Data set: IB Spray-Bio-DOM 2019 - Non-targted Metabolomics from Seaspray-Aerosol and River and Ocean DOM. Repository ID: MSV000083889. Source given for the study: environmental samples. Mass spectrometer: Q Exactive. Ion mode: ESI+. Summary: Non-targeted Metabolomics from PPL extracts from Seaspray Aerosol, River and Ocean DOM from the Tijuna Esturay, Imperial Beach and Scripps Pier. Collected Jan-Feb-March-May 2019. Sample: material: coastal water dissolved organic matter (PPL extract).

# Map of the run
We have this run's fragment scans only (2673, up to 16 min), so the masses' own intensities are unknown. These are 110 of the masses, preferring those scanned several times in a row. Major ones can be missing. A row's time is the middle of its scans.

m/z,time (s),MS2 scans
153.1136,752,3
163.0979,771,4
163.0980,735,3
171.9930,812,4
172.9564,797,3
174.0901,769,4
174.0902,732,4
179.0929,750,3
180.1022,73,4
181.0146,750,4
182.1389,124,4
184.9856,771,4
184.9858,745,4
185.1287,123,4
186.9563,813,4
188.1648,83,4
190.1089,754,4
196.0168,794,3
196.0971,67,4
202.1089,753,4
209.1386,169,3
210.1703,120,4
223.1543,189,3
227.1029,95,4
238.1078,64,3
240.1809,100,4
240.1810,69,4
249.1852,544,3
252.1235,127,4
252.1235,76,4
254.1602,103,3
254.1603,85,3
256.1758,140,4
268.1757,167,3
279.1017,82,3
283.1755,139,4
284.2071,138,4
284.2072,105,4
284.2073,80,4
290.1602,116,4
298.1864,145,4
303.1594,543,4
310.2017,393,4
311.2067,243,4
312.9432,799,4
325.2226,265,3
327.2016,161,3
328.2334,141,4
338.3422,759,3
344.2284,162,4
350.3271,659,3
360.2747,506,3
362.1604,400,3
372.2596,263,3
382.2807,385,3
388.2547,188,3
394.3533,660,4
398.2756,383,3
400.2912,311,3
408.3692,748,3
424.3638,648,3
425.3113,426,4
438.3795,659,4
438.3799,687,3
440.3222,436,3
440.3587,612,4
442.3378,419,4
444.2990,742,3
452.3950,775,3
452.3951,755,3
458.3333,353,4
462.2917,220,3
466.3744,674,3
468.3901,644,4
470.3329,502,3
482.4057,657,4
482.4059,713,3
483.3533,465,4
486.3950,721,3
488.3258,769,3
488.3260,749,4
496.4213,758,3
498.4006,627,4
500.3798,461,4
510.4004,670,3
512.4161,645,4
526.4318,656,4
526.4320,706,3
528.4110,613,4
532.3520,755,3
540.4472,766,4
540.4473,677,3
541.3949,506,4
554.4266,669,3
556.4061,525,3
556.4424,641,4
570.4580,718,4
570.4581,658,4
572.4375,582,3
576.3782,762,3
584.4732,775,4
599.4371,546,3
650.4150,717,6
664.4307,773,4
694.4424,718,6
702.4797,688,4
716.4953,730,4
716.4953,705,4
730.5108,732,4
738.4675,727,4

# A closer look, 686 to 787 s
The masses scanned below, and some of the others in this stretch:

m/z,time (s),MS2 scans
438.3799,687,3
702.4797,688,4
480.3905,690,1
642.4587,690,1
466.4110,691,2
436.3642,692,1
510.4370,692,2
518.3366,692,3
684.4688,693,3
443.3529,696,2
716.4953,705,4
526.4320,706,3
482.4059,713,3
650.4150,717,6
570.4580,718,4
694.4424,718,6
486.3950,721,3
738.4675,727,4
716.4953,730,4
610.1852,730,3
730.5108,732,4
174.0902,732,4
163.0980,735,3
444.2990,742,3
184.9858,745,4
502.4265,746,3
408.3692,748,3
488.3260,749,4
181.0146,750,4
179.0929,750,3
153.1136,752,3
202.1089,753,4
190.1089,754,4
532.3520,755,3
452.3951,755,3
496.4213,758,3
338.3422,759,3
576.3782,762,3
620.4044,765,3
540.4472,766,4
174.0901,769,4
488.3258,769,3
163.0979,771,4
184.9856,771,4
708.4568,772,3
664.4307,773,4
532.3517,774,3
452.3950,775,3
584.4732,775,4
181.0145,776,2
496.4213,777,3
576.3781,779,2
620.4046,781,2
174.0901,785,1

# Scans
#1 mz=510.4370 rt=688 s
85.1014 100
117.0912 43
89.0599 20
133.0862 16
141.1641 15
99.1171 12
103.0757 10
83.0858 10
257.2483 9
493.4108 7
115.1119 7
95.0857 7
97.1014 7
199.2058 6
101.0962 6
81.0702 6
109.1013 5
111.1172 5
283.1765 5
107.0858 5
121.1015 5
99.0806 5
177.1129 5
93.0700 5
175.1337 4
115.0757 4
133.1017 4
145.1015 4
C27H60NO7+; most likely C27H56O7 as [M+NH4]+. No structure assigned.
Annotated peaks:
81.0702 = C6H9+
83.0858 = C6H11+
85.1014 = C6H13+
93.0700 = C7H9+
95.0857 = C7H11+
97.1014 = C7H13+
99.0806 = C6H11O+
99.1171 = C7H15+
101.0962 = C6H13O+
103.0757 = C5H11O2+
107.0858 = C8H11+
109.1013 = C8H13+
111.1172 = C8H15+
115.0757 = C6H11O2+
115.1119 = C7H15O+
117.0912 = C6H13O2+
121.1015 = C9H13+
141.1641 = C10H21+
175.1337 = C9H19O3+
199.2058 = C13H27O+
257.2483 = C16H33O2+
283.1765 = C12H27O7+
493.4108 = C27H57O7+
Candidates for C27H56O7 [M+NH4]+, with the chance of each:
CCCCCCCCCCOCC(C)OCC(C)OCC(C)OCC(C)OCC(C)OCCO (in silico) 0.16
CCCCCCCCCCOCC(C)OCC(C)OCC(C)OCC(C)OCCOCCOC (in silico) 0.03
none of these 0.81

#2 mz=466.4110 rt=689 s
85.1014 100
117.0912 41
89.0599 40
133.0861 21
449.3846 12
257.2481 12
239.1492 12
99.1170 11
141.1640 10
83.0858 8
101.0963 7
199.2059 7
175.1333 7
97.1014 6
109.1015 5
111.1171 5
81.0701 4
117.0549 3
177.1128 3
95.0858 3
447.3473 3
C25H56NO6+; most likely C25H52O6 as [M+NH4]+. No structure assigned.
Annotated peaks:
83.0858 = C6H11+
85.1014 = C6H13+
97.1014 = C7H13+
99.1170 = C7H15+
101.0963 = C6H13O+
109.1015 = C8H13+
111.1171 = C8H15+
117.0912 = C6H13O2+
141.1640 = C10H21+
175.1333 = C9H19O3+
199.2059 = C13H27O+
239.1492 = C10H23O6+
449.3846 = C25H53O6+
Candidates for C25H52O6 [M+NH4]+, with the chance of each:
CCCCCCCCCCOCC(C)OCC(C)OCC(C)OCC(C)OCC(C)O (in silico) 0.19
CCCCCCCCCCOC(C)COC(C)COC(C)COC(C)COC(C)CO 0.04
none of these 0.77

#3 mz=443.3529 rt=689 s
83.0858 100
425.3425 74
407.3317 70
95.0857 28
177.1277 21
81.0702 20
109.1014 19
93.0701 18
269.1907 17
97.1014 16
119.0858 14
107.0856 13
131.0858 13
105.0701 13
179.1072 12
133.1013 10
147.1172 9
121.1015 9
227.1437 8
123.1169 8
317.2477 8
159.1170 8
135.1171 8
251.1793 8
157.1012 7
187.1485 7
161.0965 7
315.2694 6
The ion is C29H47O3+. May be an in-source fragment.
Annotated peaks:
81.0702 = C6H9+
83.0858 = C6H11+
93.0701 = C7H9+
95.0857 = C7H11+
97.1014 = C7H13+
105.0701 = C8H9+
107.0856 = C8H11+
109.1014 = C8H13+
119.0858 = C9H11+
121.1015 = C9H13+
123.1169 = C9H15+
131.0858 = C10H11+
133.1013 = C10H13+
135.1171 = C10H15+
147.1172 = C11H15+
157.1012 = C12H13+
159.1170 = C12H15+
161.0965 = C11H13O+
177.1277 = C12H17O+
179.1072 = C11H15O2+
187.1485 = C14H19+
227.1437 = C16H19O+
269.1907 = C19H25O+
315.2694 = C22H35O+
317.2477 = C21H33O2+
407.3317 = C29H43O+
425.3425 = C29H45O2+

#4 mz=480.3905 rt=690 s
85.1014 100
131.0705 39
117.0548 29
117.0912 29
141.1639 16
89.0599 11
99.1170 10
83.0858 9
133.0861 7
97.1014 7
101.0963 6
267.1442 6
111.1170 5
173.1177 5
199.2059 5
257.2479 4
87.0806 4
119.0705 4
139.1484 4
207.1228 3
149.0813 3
C25H54NO7+; most likely C25H50O7 as [M+NH4]+. No structure assigned.
Annotated peaks:
83.0858 = C6H11+
85.1014 = C6H13+
87.0806 = C5H11O+
97.1014 = C7H13+
99.1170 = C7H15+
101.0963 = C6H13O+
111.1170 = C8H15+
117.0548 = C5H9O3+
117.0912 = C6H13O2+
131.0705 = C6H11O3+
141.1639 = C10H21+
173.1177 = C9H17O3+
199.2059 = C13H27O+
257.2479 = C16H33O2+
267.1442 = C11H23O7+

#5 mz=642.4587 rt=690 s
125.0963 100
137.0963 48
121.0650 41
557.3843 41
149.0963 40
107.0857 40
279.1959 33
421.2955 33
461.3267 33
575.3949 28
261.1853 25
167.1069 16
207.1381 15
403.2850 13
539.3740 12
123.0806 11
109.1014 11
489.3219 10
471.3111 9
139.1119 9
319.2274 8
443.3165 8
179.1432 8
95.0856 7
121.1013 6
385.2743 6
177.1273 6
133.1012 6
C35H64NO9+; most likely C35H60O9 as [M+NH4]+. No structure assigned.
Annotated peaks:
95.0856 = C7H11+
107.0857 = C8H11+
109.1014 = C8H13+
121.0650 = C8H9O+
121.1013 = C9H13+
123.0806 = C8H11O+
125.0963 = C8H13O+
133.1012 = C10H13+
137.0963 = C9H13O+
139.1119 = C9H15O+
149.0963 = C10H13O+
167.1069 = C10H15O2+
177.1273 = C12H17O+
179.1432 = C12H19O+
207.1381 = C13H19O2+
261.1853 = C17H25O2+
279.1959 = C17H27O3+
319.2274 = C20H31O3+
421.2955 = C25H41O5+
539.3740 = C34H51O5+
557.3843 = C34H53O6+
575.3949 = C34H55O7+

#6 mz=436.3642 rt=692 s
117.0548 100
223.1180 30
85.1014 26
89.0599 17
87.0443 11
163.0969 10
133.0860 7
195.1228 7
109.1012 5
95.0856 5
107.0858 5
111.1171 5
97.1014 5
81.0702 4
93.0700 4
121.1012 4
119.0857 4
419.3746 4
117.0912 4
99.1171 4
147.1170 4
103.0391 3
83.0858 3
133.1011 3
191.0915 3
C23H50NO6+; most likely C23H46O6 as [M+NH4]+. No structure assigned.
Annotated peaks:
81.0702 = C6H9+
85.1014 = C6H13+
87.0443 = C4H7O2+
93.0700 = C7H9+
95.0856 = C7H11+
97.1014 = C7H13+
107.0858 = C8H11+
109.1012 = C8H13+
111.1171 = C8H15+
117.0548 = C5H9O3+
163.0969 = C7H15O4+
195.1228 = C8H19O5+
223.1180 = C9H19O6+
Candidates for C23H46O6 [M+NH4]+, with the chance of each:
CCCCCCCCCCCCCCOCCOCCOCCOCC(=O)OC (in silico) 0.20
none of these 0.80

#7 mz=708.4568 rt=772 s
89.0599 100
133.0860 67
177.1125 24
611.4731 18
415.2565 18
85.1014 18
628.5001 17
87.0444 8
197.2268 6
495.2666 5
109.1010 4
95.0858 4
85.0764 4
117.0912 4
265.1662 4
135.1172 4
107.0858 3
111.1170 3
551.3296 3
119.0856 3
Tentatively CCCCCCCCCCCCCCOCCOCCOCCOCCOCCOCCOCCOCCOCCOS(=O)(=O)O or a related isomer (C32H66O13S, [M+NH4]+).
Annotated peaks:
85.1014 = C6H13+
87.0444 = C4H7O2+
89.0599 = C4H9O2+
95.0858 = C7H11+
109.1010 = C8H13+
117.0912 = C6H13O2+
133.0860 = C6H13O3+
177.1125 = C8H17O4+
197.2268 = C14H29+
611.4731 = C32H67O10+

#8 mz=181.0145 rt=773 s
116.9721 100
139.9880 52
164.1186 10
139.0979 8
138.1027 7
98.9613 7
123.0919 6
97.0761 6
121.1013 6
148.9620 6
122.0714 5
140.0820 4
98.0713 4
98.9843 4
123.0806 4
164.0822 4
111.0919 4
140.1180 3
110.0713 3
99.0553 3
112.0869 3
Likely nickel adduct ion: NiC6H9N3+.

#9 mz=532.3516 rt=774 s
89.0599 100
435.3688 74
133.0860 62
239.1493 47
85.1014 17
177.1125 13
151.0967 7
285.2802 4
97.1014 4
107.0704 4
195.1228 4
Tentatively CCCCCCCCCCCCCCOCCOCCOCCOCCOCCOS(=O)(=O)O or a related isomer (C24H50O9S, [M+NH4]+).
Annotated peaks:
85.1014 = C6H13+
89.0599 = C4H9O2+
133.0860 = C6H13O3+
151.0967 = C6H15O4+
177.1125 = C8H17O4+
239.1493 = C10H23O6+
285.2802 = C18H37O2+
435.3688 = C24H51O6+

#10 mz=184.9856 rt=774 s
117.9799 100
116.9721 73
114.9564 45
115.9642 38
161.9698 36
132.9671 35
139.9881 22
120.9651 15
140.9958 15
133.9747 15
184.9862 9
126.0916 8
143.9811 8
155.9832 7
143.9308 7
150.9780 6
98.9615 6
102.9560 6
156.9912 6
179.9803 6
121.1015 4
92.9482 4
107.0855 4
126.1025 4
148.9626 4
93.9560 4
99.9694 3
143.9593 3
Likely inorganic or metal-containing ion.

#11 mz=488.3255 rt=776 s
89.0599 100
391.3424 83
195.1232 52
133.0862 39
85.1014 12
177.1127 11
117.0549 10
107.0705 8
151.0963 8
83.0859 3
[M+NH4]+ of C22H46O8S; probably CCCCCCCCCCCCCCOCCOCCOCCOCCOS(=O)(=O)O or a near isomer.
Annotated peaks:
85.1014 = C6H13+
89.0599 = C4H9O2+
107.0705 = C4H11O3+
117.0549 = C5H9O3+
133.0862 = C6H13O3+
151.0963 = C6H15O4+
177.1127 = C8H17O4+
195.1232 = C8H19O5+
391.3424 = C22H47O5+

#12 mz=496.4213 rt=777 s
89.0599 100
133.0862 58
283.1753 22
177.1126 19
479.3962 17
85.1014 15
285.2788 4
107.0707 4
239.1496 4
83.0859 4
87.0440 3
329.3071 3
C26H58NO7+; most likely C26H54O7 as [M+NH4]+. No structure assigned.
Annotated peaks:
85.1014 = C6H13+
283.1753 = C12H27O7+
479.3962 = C26H55O7+

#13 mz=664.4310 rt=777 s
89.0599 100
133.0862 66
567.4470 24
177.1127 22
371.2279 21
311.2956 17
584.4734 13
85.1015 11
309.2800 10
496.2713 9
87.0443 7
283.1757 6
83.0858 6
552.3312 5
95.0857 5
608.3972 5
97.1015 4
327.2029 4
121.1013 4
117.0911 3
Tentatively CCCCCCCCCCCCCCOCCOCCOCCOCCOCCOCCOCCOCCOS(=O)(=O)O or a related isomer (C30H62O12S, [M+NH4]+). Likely class: Organic sulfuric acids and derivatives.
Annotated peaks:
83.0858 = C6H11+
85.1015 = C6H13+
87.0443 = C4H7O2+
89.0599 = C4H9O2+
95.0857 = C7H11+
97.1015 = C7H13+
133.0862 = C6H13O3+
177.1127 = C8H17O4+
283.1757 = C12H27O7+
309.2800 = C20H37O2+
311.2956 = C20H39O2+
371.2279 = C16H35O9+
567.4470 = C30H63O9+

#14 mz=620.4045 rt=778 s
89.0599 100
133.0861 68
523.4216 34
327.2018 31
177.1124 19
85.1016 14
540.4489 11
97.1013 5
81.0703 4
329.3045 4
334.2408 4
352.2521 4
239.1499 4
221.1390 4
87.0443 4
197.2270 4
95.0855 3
[M+NH4]+ of C28H58O11S; probably CCCCCCCCCCCCCCOCCOCCOCCOCCOCCOCCOCCOS(=O)(=O)O or a near isomer.
Annotated peaks:
81.0703 = C6H9+
85.1016 = C6H13+
89.0599 = C4H9O2+
97.1013 = C7H13+
133.0861 = C6H13O3+
177.1124 = C8H17O4+
221.1390 = C10H21O5+
239.1499 = C10H23O6+
327.2018 = C14H31O8+
334.2408 = C17H36NO3S+
352.2521 = C17H38NO4S+
523.4216 = C28H59O8+

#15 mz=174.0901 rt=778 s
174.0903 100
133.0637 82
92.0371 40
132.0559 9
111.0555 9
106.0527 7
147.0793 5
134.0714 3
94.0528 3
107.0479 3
By mass alone: 132.0559 C7H6N3+. Formula: undetermined. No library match.

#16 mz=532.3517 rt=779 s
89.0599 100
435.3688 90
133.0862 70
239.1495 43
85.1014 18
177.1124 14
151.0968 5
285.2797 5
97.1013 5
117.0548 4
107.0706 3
Tentatively CCCCCCCCCCCCCCOCCOCCOCCOCCOCCOS(=O)(=O)O or a related isomer (C24H50O9S, [M+NH4]+). Likely class: Organic sulfuric acids and derivatives.
Annotated peaks:
85.1014 = C6H13+
89.0599 = C4H9O2+
97.1013 = C7H13+
133.0862 = C6H13O3+
151.0968 = C6H15O4+
177.1124 = C8H17O4+
239.1495 = C10H23O6+
285.2797 = C18H37O2+
435.3688 = C24H51O6+

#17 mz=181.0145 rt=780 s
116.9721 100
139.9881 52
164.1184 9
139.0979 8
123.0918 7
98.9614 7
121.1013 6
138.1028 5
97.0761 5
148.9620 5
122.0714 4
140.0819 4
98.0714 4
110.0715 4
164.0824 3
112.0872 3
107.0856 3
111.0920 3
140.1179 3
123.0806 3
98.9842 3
Likely nickel adduct ion: NiC6H9N3+.

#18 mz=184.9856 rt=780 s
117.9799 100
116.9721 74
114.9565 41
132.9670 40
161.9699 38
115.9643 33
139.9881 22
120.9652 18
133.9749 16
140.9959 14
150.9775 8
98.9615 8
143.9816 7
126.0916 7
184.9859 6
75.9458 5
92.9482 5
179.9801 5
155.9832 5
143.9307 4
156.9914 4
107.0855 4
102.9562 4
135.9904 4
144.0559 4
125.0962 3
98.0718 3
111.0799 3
Likely inorganic or metal-containing ion.

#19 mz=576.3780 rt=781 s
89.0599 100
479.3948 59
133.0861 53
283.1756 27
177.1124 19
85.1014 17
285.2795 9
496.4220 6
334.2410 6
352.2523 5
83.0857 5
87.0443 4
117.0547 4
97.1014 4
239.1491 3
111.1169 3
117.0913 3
Tentatively CCCCCCCCCCCCCCOCCOCCOCCOCCOCCOCCOS(=O)(=O)O or a related isomer (C26H54O10S, [M+NH4]+).
Annotated peaks:
83.0857 = C6H11+
85.1014 = C6H13+
89.0599 = C4H9O2+
133.0861 = C6H13O3+
177.1124 = C8H17O4+
283.1756 = C12H27O7+
285.2795 = C18H37O2+
352.2523 = C17H38NO4S+
479.3948 = C26H55O7+

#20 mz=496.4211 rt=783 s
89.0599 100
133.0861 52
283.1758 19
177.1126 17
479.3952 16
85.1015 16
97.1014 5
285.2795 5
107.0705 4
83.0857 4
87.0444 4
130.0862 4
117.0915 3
Tentatively 3,6,9,12,15,18-Hexaoxadotriacontan-1-ol, CCCCCCCCCCCCCCOCCOCCOCCOCCOCCOCCO or a related isomer (C26H54O7, [M+NH4]+).
Annotated peaks:
85.1015 = C6H13+
97.1014 = C7H13+
107.0705 = C4H11O3+
283.1758 = C12H27O7+
479.3952 = C26H55O7+
Candidates for C26H54O7 [M+NH4]+, with the chance of each:
3,6,9,12,15,18-Hexaoxadotriacontan-1-ol, CCCCCCCCCCCCCCOCCOCCOCCOCCOCCOCCO 0.36
none of these 0.64

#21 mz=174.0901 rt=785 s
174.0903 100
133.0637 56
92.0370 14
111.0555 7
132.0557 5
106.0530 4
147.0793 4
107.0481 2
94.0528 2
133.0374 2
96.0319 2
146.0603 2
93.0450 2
By mass alone: 132.0557 C7H6N3+. Formula: undetermined. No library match.

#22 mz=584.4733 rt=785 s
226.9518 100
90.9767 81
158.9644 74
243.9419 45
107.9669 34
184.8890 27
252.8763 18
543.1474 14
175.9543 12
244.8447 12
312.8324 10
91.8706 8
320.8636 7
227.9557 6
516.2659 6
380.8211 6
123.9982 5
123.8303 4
The ion is C30H66NO9+. This scan alone may not settle the call. Much of the strong signal is not assigned to this ion.

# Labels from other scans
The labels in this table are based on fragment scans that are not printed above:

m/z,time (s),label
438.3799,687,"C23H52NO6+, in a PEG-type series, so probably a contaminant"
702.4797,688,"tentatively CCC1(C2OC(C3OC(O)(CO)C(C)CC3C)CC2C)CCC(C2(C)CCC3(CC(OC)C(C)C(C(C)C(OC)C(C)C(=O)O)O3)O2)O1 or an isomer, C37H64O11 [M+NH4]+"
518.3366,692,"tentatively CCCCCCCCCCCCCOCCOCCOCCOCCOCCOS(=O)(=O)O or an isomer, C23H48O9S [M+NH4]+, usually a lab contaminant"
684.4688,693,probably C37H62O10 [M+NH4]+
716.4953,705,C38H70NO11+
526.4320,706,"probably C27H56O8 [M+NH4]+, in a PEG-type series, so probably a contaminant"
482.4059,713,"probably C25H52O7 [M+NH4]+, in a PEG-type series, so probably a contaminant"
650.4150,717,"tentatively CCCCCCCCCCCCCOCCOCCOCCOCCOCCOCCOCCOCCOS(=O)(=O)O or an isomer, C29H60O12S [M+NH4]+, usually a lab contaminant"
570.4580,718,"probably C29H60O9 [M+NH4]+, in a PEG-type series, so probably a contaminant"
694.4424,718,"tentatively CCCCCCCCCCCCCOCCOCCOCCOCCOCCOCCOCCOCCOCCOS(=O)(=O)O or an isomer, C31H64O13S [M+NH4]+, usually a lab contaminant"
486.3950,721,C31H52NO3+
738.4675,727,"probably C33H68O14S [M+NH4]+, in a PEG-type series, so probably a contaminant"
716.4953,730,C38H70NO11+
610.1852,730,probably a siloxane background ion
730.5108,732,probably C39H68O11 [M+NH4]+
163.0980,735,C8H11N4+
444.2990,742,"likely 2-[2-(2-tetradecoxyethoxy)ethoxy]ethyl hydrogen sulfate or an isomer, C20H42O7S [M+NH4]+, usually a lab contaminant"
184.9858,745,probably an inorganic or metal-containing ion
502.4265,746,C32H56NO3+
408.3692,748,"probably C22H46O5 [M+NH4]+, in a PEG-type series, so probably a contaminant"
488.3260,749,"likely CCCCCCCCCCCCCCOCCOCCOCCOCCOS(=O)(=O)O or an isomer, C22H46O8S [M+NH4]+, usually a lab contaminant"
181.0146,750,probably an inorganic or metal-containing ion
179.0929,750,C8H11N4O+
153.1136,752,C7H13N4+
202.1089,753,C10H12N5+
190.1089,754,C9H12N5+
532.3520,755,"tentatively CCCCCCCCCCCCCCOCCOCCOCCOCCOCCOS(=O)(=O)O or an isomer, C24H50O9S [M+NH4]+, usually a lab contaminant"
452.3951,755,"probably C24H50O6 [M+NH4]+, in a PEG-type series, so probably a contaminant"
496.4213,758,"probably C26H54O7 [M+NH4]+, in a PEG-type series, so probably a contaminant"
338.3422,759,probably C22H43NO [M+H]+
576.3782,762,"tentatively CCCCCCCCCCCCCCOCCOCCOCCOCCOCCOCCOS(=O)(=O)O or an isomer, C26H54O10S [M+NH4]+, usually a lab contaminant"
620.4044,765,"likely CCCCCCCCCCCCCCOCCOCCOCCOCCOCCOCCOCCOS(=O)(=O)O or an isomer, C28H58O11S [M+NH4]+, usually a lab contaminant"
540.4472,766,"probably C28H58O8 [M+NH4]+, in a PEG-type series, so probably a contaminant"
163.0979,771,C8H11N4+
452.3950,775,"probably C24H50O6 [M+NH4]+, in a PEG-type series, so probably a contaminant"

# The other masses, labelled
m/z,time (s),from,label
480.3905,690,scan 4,"probably C25H50O7 [M+NH4]+, in a PEG-type series, so probably a contaminant"
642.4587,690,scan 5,probably C35H60O9 [M+NH4]+
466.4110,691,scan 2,"probably C25H52O6 [M+NH4]+, in a PEG-type series, so probably a contaminant"
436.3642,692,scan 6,"probably C23H46O6 [M+NH4]+, in a PEG-type series, so probably a contaminant"
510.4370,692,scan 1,"probably C27H56O7 [M+NH4]+, in a PEG-type series, so probably a contaminant"
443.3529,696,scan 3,C29H47O3+
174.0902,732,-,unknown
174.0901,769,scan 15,unknown
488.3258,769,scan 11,"likely CCCCCCCCCCCCCCOCCOCCOCCOCCOS(=O)(=O)O or an isomer, C22H46O8S [M+NH4]+, usually a lab contaminant"
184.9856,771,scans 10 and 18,probably an inorganic or metal-containing ion
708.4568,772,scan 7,"tentatively CCCCCCCCCCCCCCOCCOCCOCCOCCOCCOCCOCCOCCOCCOS(=O)(=O)O or an isomer, C32H66O13S [M+NH4]+, usually a lab contaminant"
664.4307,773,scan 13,"tentatively CCCCCCCCCCCCCCOCCOCCOCCOCCOCCOCCOCCOCCOS(=O)(=O)O or an isomer, C30H62O12S [M+NH4]+, usually a lab contaminant"
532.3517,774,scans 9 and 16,"tentatively CCCCCCCCCCCCCCOCCOCCOCCOCCOCCOS(=O)(=O)O or an isomer, C24H50O9S [M+NH4]+, usually a lab contaminant"
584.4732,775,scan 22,"probably C30H66NO9+ (the spectrum may be mixed), in a PEG-type series, so probably a contaminant"
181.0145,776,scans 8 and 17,probably a nickel adduct ion
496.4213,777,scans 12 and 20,"tentatively 3,6,9,12,15,18-Hexaoxadotriacontan-1-ol or an isomer, C26H54O7 [M+NH4]+, usually a lab contaminant"
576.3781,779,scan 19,"tentatively CCCCCCCCCCCCCCOCCOCCOCCOCCOCCOCCOS(=O)(=O)O or an isomer, C26H54O10S [M+NH4]+, usually a lab contaminant"
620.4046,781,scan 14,"likely CCCCCCCCCCCCCCOCCOCCOCCOCCOCCOCCOCCOS(=O)(=O)O or an isomer, C28H58O11S [M+NH4]+, usually a lab contaminant"
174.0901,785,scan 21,unknown